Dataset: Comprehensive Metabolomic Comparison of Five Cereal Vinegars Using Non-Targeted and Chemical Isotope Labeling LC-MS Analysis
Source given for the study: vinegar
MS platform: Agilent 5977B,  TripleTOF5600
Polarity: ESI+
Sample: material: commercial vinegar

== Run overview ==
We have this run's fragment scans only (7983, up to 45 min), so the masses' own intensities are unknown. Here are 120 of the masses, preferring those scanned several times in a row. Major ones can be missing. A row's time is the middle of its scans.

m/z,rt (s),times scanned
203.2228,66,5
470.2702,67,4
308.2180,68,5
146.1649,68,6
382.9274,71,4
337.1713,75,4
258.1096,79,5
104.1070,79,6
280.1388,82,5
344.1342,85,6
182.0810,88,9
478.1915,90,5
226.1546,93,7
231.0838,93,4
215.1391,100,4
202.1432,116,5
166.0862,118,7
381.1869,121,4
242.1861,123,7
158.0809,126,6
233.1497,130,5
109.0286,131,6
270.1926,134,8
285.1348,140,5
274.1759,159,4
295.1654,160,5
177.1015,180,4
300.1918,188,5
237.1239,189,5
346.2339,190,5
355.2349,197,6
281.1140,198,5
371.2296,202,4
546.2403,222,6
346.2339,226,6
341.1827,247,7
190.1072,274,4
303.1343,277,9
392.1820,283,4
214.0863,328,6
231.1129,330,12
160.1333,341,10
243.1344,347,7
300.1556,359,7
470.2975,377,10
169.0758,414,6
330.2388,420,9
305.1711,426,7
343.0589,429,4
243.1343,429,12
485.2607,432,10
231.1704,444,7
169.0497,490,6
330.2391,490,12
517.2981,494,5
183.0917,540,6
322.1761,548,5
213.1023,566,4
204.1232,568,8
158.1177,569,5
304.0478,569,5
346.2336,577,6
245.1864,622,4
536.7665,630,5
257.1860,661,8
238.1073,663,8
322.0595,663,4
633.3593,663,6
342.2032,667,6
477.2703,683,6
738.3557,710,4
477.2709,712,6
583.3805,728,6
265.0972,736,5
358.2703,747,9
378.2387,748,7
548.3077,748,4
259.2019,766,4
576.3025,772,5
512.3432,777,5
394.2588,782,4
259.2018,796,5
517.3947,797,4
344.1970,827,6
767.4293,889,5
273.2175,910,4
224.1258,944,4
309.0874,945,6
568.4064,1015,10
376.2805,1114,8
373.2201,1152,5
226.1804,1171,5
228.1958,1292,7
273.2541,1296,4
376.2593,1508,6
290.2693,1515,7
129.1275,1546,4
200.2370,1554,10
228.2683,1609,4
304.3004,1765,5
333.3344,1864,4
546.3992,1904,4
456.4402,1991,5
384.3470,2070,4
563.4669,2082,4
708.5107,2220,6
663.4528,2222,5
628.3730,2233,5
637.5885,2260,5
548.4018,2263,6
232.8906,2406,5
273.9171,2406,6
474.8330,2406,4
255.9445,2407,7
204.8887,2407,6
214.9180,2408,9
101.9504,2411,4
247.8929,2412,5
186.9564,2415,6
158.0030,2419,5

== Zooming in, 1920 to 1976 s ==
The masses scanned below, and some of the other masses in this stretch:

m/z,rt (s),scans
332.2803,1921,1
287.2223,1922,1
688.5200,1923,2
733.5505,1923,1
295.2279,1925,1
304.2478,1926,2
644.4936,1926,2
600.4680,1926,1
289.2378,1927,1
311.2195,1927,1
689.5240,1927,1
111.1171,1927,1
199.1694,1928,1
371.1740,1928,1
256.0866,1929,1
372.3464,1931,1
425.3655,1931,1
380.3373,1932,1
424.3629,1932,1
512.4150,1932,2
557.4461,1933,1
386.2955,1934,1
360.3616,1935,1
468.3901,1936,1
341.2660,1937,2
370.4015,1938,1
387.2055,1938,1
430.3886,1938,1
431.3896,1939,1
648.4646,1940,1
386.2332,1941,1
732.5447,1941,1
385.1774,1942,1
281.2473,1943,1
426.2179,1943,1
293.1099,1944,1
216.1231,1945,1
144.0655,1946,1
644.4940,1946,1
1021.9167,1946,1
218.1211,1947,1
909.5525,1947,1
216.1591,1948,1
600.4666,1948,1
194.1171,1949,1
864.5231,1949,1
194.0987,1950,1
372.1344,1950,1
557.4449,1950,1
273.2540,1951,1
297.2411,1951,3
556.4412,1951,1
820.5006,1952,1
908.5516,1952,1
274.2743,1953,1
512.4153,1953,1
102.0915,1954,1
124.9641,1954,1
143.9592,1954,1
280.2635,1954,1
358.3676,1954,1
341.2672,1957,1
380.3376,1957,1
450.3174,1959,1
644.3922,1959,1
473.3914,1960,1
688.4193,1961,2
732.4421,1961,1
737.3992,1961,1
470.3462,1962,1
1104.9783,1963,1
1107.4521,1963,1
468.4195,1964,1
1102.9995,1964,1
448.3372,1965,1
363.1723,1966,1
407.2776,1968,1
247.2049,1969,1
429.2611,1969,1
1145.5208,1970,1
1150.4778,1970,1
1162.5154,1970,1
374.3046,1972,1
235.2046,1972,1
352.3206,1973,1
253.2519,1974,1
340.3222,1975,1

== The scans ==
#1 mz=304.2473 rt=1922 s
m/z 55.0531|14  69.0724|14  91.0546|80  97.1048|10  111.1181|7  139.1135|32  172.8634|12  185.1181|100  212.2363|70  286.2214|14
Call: Best ion formula, uncertain: C16H34NO4+. A better scan would help confirm this.

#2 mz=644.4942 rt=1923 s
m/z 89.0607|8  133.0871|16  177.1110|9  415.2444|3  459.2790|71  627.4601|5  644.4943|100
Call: [M+NH4]+ of C32H66O11; a weak lead is CCCCCCCCCCCCOCCOCCOCCOCCOCCOCCOCCOCCOCCOCCO or something close to it. Likely class: Organooxygen compounds.
Assigned peaks: 89.0607: C4H9O2+ | 133.0871: C6H13O3+ | 459.2790: C20H43O11+ | 644.4943: C32H70NO11+ (precursor)
Ranked candidates for C32H66O11 [M+NH4]+: CCCCCCCCCCCCOCCOCCOCCOCCOCCOCCOCCOCCOCCOCCO 0.35 | CCCCCCCCCCC(C)OCCOCCOCCOCCOCCOCCOCCOCCOCCOCCO (in silico) 0.03 | something else 0.62

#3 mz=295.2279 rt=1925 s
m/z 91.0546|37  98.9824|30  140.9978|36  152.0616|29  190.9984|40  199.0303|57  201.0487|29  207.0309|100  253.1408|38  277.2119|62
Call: Low-mass fragments fit 91.0546 C7H7+. Commonly read as 91.0546 (benzyl or tropylium), though other structures fit.

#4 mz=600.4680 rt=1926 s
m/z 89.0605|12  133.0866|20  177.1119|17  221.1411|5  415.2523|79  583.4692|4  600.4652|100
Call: [M+NH4]+ of C30H62O10; probably Polidocanol, CCCCCCCCCCCCOCCOCCOCCOCCOCCOCCOCCOCCOCCO or a near isomer.
Assigned peaks: 89.0605: C4H9O2+ | 133.0866: C6H13O3+ | 177.1119: C8H17O4+ | 415.2523: C18H39O10+ | 600.4652: C30H66NO10+ (precursor)

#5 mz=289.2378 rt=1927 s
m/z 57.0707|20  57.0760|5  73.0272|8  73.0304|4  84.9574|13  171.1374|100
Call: Tentatively 2-(2-butoxyethoxy)ethyl 2-ethylhexanoate, CCCCOCCOCCOC(=O)C(CC)CCCC (C16H32O4, [M+H]+). Likely class: Fatty Acyls.
Assigned peaks: 57.0707: C4H9+ | 171.1374: C10H19O2+
Ranked candidates for C16H32O4 [M+H]+: 2-(2-butoxyethoxy)ethyl 2-ethylhexanoate, CCCCOCCOCCOC(=O)C(CC)CCCC 0.50 | something else 0.50

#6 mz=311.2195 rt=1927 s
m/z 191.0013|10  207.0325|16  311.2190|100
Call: Elutes with scan 5, and the two masses fit one molecule, C16H32O4, as [M+H]+ there and [M+Na]+ here. That would make the ion C16H32NaO4+.

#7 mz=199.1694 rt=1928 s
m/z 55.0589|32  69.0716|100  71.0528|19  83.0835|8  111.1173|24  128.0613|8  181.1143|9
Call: Best ion formula, uncertain: C12H23O2+. This spectrum alone may not be enough to confirm it. Much of the strong signal is not assigned to this ion.

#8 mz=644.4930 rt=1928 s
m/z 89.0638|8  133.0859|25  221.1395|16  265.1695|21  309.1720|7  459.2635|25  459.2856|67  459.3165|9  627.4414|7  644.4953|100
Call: The ion is C32H70NO11+. A better scan would help confirm this.

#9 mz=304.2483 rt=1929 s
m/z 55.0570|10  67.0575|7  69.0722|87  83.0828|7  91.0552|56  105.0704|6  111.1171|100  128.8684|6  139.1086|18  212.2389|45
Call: Best ion formula, uncertain: C16H34NO4+. This ion alone may not settle the call.
Assigned peaks: 91.0552: C7H7+ | 105.0704: C8H9+ | 111.1171: C8H15+ | 212.2389: C14H30N+ (C2H4O4 lost)

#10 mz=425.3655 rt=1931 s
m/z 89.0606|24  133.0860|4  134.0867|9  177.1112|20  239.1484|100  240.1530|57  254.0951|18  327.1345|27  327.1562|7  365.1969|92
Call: The ion is C22H50NO6+. What was isolated is the M+1 isotope of that ion.

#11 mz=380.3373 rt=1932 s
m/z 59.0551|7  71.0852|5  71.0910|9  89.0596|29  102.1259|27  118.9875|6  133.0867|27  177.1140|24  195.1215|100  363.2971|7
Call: Low-mass fragments fit 133.0867 C6H13O3+, 89.0596 C4H9O2+. Commonly read as 133.0867 (polyethylene glycol unit), 89.0596 (polyethylene glycol unit), though other structures fit.

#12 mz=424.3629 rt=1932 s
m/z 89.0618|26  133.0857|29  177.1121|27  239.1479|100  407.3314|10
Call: [M+NH4]+ of C22H46O6; probably Laureth-5, CCCCCCCCCCCCOCCOCCOCCOCCOCCO or a near isomer.
Assigned peaks: 239.1479: C10H23O6+
Ranked candidates for C22H46O6 [M+NH4]+: Laureth-5, CCCCCCCCCCCCOCCOCCOCCOCCOCCO 0.47 | CCCCCCCCCCC(C)OCCOCCOCCOCCOCCO 0.17 | CCCCCCCCCC(CC)OCCOCCOCCOCCOCCO 0.09 | CCCCCCCC(CCCC)OCCOCCOCCOCCOCCO 0.04 | something else 0.23

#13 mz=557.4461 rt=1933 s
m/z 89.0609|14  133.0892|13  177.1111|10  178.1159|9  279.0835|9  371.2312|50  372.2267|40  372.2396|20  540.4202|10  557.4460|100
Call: Losses from the precursor: NH3 to 540.4202. Low-mass fragments fit 89.0609 C4H9O2+. Commonly read as 89.0609 (polyethylene glycol unit), though other structures fit.

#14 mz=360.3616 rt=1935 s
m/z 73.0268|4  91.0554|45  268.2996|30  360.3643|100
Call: The ion is C25H46N+.
Assigned peaks: 91.0554: C7H7+ | 268.2996: C18H38N+ (C7H8 lost) | 360.3643: C25H46N+ (precursor)

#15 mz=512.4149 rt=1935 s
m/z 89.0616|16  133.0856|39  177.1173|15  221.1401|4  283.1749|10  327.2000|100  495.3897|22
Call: Ion C26H58NO8+, likely [M+NH4]+ of C26H54O8; structure open.
Assigned peaks: 133.0856: C6H13O3+ | 221.1401: C10H21O5+ | 283.1749: C12H27O7+ | 327.2000: C14H31O8+ | 495.3897: C26H55O8+ (NH3 lost)
Ranked candidates for C26H54O8 [M+NH4]+: Dodecylheptaglycol, CCCCCCCCCCCCOCCOCCOCCOCCOCCOCCOCCO 0.18 | CCCCCCCCCCC(C)OCCOCCOCCOCCOCCOCCOCCO (in silico) 0.07 | CCCCCCCC(CCCC)OCCOCCOCCOCCOCCOCCOCCO 0.06 | something else 0.69

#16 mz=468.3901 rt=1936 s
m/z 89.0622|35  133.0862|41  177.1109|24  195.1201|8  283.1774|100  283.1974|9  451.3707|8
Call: Ion C24H54NO7+, likely [M+NH4]+ of C24H50O7; structure open. Likely class: Organooxygen compounds. A better scan would help confirm this.
Assigned peaks: 283.1774: C12H27O7+
Ranked candidates for C24H50O7 [M+NH4]+: Hexaethylene glycol monododecyl ether, CCCCCCCCCCCCOCCOCCOCCOCCOCCOCCO 0.41 | CCCCCCCCCCC(C)OCCOCCOCCOCCOCCOCCO (in silico) 0.04 | CCCCCCCC(CCCC)OCCOCCOCCOCCOCCOCCO 0.03 | something else 0.52

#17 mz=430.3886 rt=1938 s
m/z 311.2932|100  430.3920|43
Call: The ion is C25H52NO4+.
Assigned peaks: 311.2932: C20H39O2+ | 430.3920: C25H52NO4+ (precursor)

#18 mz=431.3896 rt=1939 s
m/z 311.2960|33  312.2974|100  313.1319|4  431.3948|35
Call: Best ion formula, uncertain: C25H52NO4+. What was isolated is the M+1 isotope of that ion.

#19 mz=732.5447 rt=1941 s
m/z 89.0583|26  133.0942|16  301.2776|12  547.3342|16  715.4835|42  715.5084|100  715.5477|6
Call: Best ion formula, uncertain: C36H78NO13+. A better scan would help confirm this.

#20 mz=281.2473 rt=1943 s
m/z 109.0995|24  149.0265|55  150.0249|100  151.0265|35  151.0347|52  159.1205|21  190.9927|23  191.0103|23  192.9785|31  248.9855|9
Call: Best ion formula, uncertain: C18H33O2+. This spectrum alone may not be enough to confirm it. Much of the strong signal is not assigned to this ion.

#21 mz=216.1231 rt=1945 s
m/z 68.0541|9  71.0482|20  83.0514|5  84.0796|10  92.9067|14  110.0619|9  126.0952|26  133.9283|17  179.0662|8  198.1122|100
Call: Candidate ion formulas, none certain: C10H18NO4+, score 0.85. The first would be C10H17NO4 as [M+H]+. If C10H18NO4+: assigned ions: 198.1122 C10H16NO3+, 71.0482 C4H7O+. Losses from the precursor: H2O to 198.1122.

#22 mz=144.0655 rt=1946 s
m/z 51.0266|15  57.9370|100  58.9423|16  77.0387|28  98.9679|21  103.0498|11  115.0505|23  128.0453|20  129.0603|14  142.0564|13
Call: Best ion formula, uncertain: C6H10NO3+. Much of the strong signal is not assigned to this ion.

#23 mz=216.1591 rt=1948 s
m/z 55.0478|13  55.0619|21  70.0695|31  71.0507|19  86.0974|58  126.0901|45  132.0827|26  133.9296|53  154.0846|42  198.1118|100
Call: Best ion formula, uncertain: C11H22NO3+. This spectrum alone may not be enough to confirm it. Much of the strong signal is not assigned to this ion.

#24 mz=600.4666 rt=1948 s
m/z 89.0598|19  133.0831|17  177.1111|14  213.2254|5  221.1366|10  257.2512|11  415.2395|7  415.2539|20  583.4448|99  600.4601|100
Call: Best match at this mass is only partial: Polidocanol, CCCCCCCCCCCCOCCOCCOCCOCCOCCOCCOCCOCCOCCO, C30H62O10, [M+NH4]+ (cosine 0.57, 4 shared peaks). Losses from the precursor: NH3 to 583.4448. Low-mass fragments fit 89.0598 C4H9O2+. Commonly read as 89.0598 (polyethylene glycol unit), though other structures fit.

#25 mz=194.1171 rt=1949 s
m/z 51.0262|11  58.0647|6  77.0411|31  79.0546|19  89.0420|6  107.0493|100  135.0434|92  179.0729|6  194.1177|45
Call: The ion is C11H16NO2+.
Assigned peaks: 58.0647: C3H8N+ | 79.0546: C6H7+ | 107.0493: C7H7O+ (C4H9NO lost) | 135.0434: C8H7O2+ (C3H9N lost) | 194.1177: C11H16NO2+ (precursor)

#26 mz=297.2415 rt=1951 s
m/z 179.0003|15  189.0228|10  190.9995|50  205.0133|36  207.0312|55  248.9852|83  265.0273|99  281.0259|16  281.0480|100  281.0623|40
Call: Best ion formula, uncertain: C18H33O3+. This spectrum alone may not be enough to confirm it. Much of the strong signal is not assigned to this ion.

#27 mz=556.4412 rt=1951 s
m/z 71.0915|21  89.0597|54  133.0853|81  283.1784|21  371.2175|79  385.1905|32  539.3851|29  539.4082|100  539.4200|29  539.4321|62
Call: The ion is C28H62NO9+.

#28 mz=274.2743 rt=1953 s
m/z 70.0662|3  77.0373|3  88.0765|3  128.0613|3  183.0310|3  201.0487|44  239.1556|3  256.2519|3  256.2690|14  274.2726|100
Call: Best ion formula, uncertain: C16H36NO2+.

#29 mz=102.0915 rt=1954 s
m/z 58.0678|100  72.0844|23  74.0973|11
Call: Best ion formula, uncertain: C5H12NO+. This spectrum alone may not be enough to confirm it. Much of the strong signal is not assigned to this ion.

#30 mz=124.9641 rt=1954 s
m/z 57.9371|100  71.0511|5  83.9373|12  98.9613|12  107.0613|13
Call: Likely inorganic or metal-containing ion.

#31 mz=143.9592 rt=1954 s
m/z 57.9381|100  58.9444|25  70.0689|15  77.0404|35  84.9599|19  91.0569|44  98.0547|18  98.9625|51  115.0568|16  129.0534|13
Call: No annotation.

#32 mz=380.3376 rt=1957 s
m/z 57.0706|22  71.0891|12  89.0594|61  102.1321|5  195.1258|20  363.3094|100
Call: [M+NH4]+ of C20H42O5; probably 3,6,9,12-Tetraoxatetracosan-1-ol, CCCCCCCCCCCCOCCOCCOCCOCCO or a near isomer.
Assigned peaks: 57.0706: C4H9+ | 363.3094: C20H43O5+ (NH3 lost)

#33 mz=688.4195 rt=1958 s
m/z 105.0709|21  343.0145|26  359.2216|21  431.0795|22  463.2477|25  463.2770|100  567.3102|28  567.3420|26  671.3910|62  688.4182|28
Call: Low-mass fragments fit 105.0709 C8H9+.

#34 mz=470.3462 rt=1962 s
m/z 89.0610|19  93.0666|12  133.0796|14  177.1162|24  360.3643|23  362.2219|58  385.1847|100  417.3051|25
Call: Best ion formula, uncertain: C26H48NO6+.

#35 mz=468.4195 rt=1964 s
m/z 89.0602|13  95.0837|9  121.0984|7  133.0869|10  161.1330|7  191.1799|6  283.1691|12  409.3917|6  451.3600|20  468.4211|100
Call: Low-mass fragments fit 161.1330 C12H17+, 133.0869 C6H13O3+, 89.0602 C4H9O2+. Commonly read as 133.0869 (polyethylene glycol unit), 89.0602 (polyethylene glycol unit), though other structures fit.

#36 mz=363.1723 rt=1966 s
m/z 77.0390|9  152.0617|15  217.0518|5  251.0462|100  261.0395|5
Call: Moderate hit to 2-Ethylhexyl diphenyl phosphate, CCCCC(CC)COP(=O)(Oc1ccccc1)Oc1ccccc1; C20H27O4P as [M+H]+. The formula is firmer than the structure.
Assigned peaks: 77.0390: C6H5+ | 152.0617: C12H8+• | 251.0462: C12H12O4P+

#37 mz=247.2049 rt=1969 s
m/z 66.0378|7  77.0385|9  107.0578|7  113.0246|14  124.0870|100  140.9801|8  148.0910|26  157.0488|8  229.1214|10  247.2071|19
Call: Low-mass fragments fit 77.0385 C6H5+.

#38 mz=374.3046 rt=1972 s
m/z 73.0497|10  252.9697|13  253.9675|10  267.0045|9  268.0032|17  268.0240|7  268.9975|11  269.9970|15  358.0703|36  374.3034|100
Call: Best ion formula, uncertain: C22H41NNaO2+. This ion alone may not settle the call.

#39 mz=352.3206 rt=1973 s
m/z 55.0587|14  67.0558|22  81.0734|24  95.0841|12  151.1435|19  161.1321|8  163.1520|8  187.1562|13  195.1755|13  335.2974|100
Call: Best ion formula, uncertain: C22H42NO2+. A better scan would help confirm this.
Assigned peaks: 161.1321: C12H17+ | 195.1755: C13H23O+ | 335.2974: C22H39O2+ (NH3 lost)

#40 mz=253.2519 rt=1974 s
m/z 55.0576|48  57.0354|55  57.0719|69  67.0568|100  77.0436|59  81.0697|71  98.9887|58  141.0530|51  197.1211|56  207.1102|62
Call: Best ion formula, uncertain: C17H33O+. Much of the strong signal is not assigned to this ion.

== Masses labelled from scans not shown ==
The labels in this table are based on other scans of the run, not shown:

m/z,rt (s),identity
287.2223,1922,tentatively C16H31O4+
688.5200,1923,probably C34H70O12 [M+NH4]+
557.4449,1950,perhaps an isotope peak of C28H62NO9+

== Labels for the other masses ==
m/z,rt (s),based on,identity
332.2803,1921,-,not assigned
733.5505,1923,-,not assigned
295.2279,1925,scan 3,not assigned
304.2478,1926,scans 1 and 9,tentatively C16H34NO4+
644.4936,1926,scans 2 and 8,"tentatively CCCCCCCCCCCCOCCOCCOCCOCCOCCOCCOCCOCCOCCOCCO or an isomer, C32H66O11 [M+NH4]+, usually a lab contaminant"
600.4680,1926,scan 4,"likely Polidocanol or an isomer, C30H62O10 [M+NH4]+, usually a lab contaminant"
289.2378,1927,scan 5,"tentatively 2-(2-butoxyethoxy)ethyl 2-ethylhexanoate, C16H32O4 [M+H]+, usually a lab contaminant"
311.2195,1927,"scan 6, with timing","probably [M+Na]+ of the molecule that gives 289.2378 (tentatively 2-(2-butoxyethoxy)ethyl 2-ethylhexanoate), usually a lab contaminant"
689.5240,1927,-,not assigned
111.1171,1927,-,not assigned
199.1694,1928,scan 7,tentatively C12H23O2+ (the spectrum may be mixed)
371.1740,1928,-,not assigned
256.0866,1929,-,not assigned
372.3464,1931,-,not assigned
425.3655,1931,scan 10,perhaps an isotope peak of C22H50NO6+
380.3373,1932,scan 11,not assigned
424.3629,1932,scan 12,"likely Laureth-5 or an isomer, C22H46O6 [M+NH4]+, usually a lab contaminant"
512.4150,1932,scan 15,probably C26H54O8 [M+NH4]+
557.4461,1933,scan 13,not assigned
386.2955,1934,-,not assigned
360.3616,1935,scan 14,C25H46N+
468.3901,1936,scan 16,probably C24H50O7 [M+NH4]+
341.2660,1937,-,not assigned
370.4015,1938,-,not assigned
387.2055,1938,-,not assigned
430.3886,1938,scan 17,C25H52NO4+
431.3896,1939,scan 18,perhaps an isotope peak of C25H52NO4+
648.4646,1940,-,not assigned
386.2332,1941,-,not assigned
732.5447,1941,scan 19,tentatively C36H78NO13+
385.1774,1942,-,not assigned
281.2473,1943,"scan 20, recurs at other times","tentatively C18H33O2+ (the spectrum may be mixed) (perhaps background, or a peak's tail)"
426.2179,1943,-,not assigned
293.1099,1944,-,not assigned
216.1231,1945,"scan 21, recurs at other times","not assigned (perhaps background, or a peak's tail)"
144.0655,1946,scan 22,tentatively C6H10NO3+ (the spectrum may be mixed)
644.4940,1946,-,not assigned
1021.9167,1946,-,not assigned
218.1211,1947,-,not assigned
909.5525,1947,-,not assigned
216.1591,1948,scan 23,tentatively C11H22NO3+ (the spectrum may be mixed)
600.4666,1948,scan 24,not assigned
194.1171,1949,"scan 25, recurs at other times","C11H16NO2+ (perhaps background, or a peak's tail)"
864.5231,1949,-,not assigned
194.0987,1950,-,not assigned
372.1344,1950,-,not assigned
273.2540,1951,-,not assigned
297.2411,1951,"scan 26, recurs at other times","tentatively C18H33O3+ (the spectrum may be mixed) (perhaps background, or a peak's tail)"
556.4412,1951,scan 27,probably C28H62NO9+
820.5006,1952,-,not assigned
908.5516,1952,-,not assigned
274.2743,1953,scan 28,tentatively C16H36NO2+
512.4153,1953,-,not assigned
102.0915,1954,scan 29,tentatively C5H12NO+ (the spectrum may be mixed)
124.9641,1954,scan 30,probably an inorganic or metal-containing ion
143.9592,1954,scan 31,not assigned
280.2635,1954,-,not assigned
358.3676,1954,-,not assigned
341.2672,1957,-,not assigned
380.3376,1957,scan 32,"likely 3,6,9,12-Tetraoxatetracosan-1-ol or an isomer, C20H42O5 [M+NH4]+, usually a lab contaminant"
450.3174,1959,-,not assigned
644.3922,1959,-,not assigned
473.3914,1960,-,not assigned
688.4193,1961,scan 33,not assigned
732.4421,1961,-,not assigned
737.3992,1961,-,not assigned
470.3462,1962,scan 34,tentatively C26H48NO6+
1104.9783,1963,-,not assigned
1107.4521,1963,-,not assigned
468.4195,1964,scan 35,not assigned
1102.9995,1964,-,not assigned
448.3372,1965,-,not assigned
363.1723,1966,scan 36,"tentatively 2-Ethylhexyl diphenyl phosphate or an isomer, C20H27O4P [M+H]+, usually a lab contaminant"
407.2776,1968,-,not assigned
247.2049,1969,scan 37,not assigned
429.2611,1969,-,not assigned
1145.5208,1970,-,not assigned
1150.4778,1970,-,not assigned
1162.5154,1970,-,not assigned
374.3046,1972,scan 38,tentatively C22H41NNaO2+
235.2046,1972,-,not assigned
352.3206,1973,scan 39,tentatively C22H42NO2+
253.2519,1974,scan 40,tentatively C17H33O+ (the spectrum may be mixed)
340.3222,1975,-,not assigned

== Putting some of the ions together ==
- At 1927 s, 2 masses probably come from one molecule, tentatively 2-(2-butoxyethoxy)ethyl 2-ethylhexanoate (C16H32O4), usually a lab contaminant: 289.2378 [M+H]+ and 311.2195 [M+Na]+.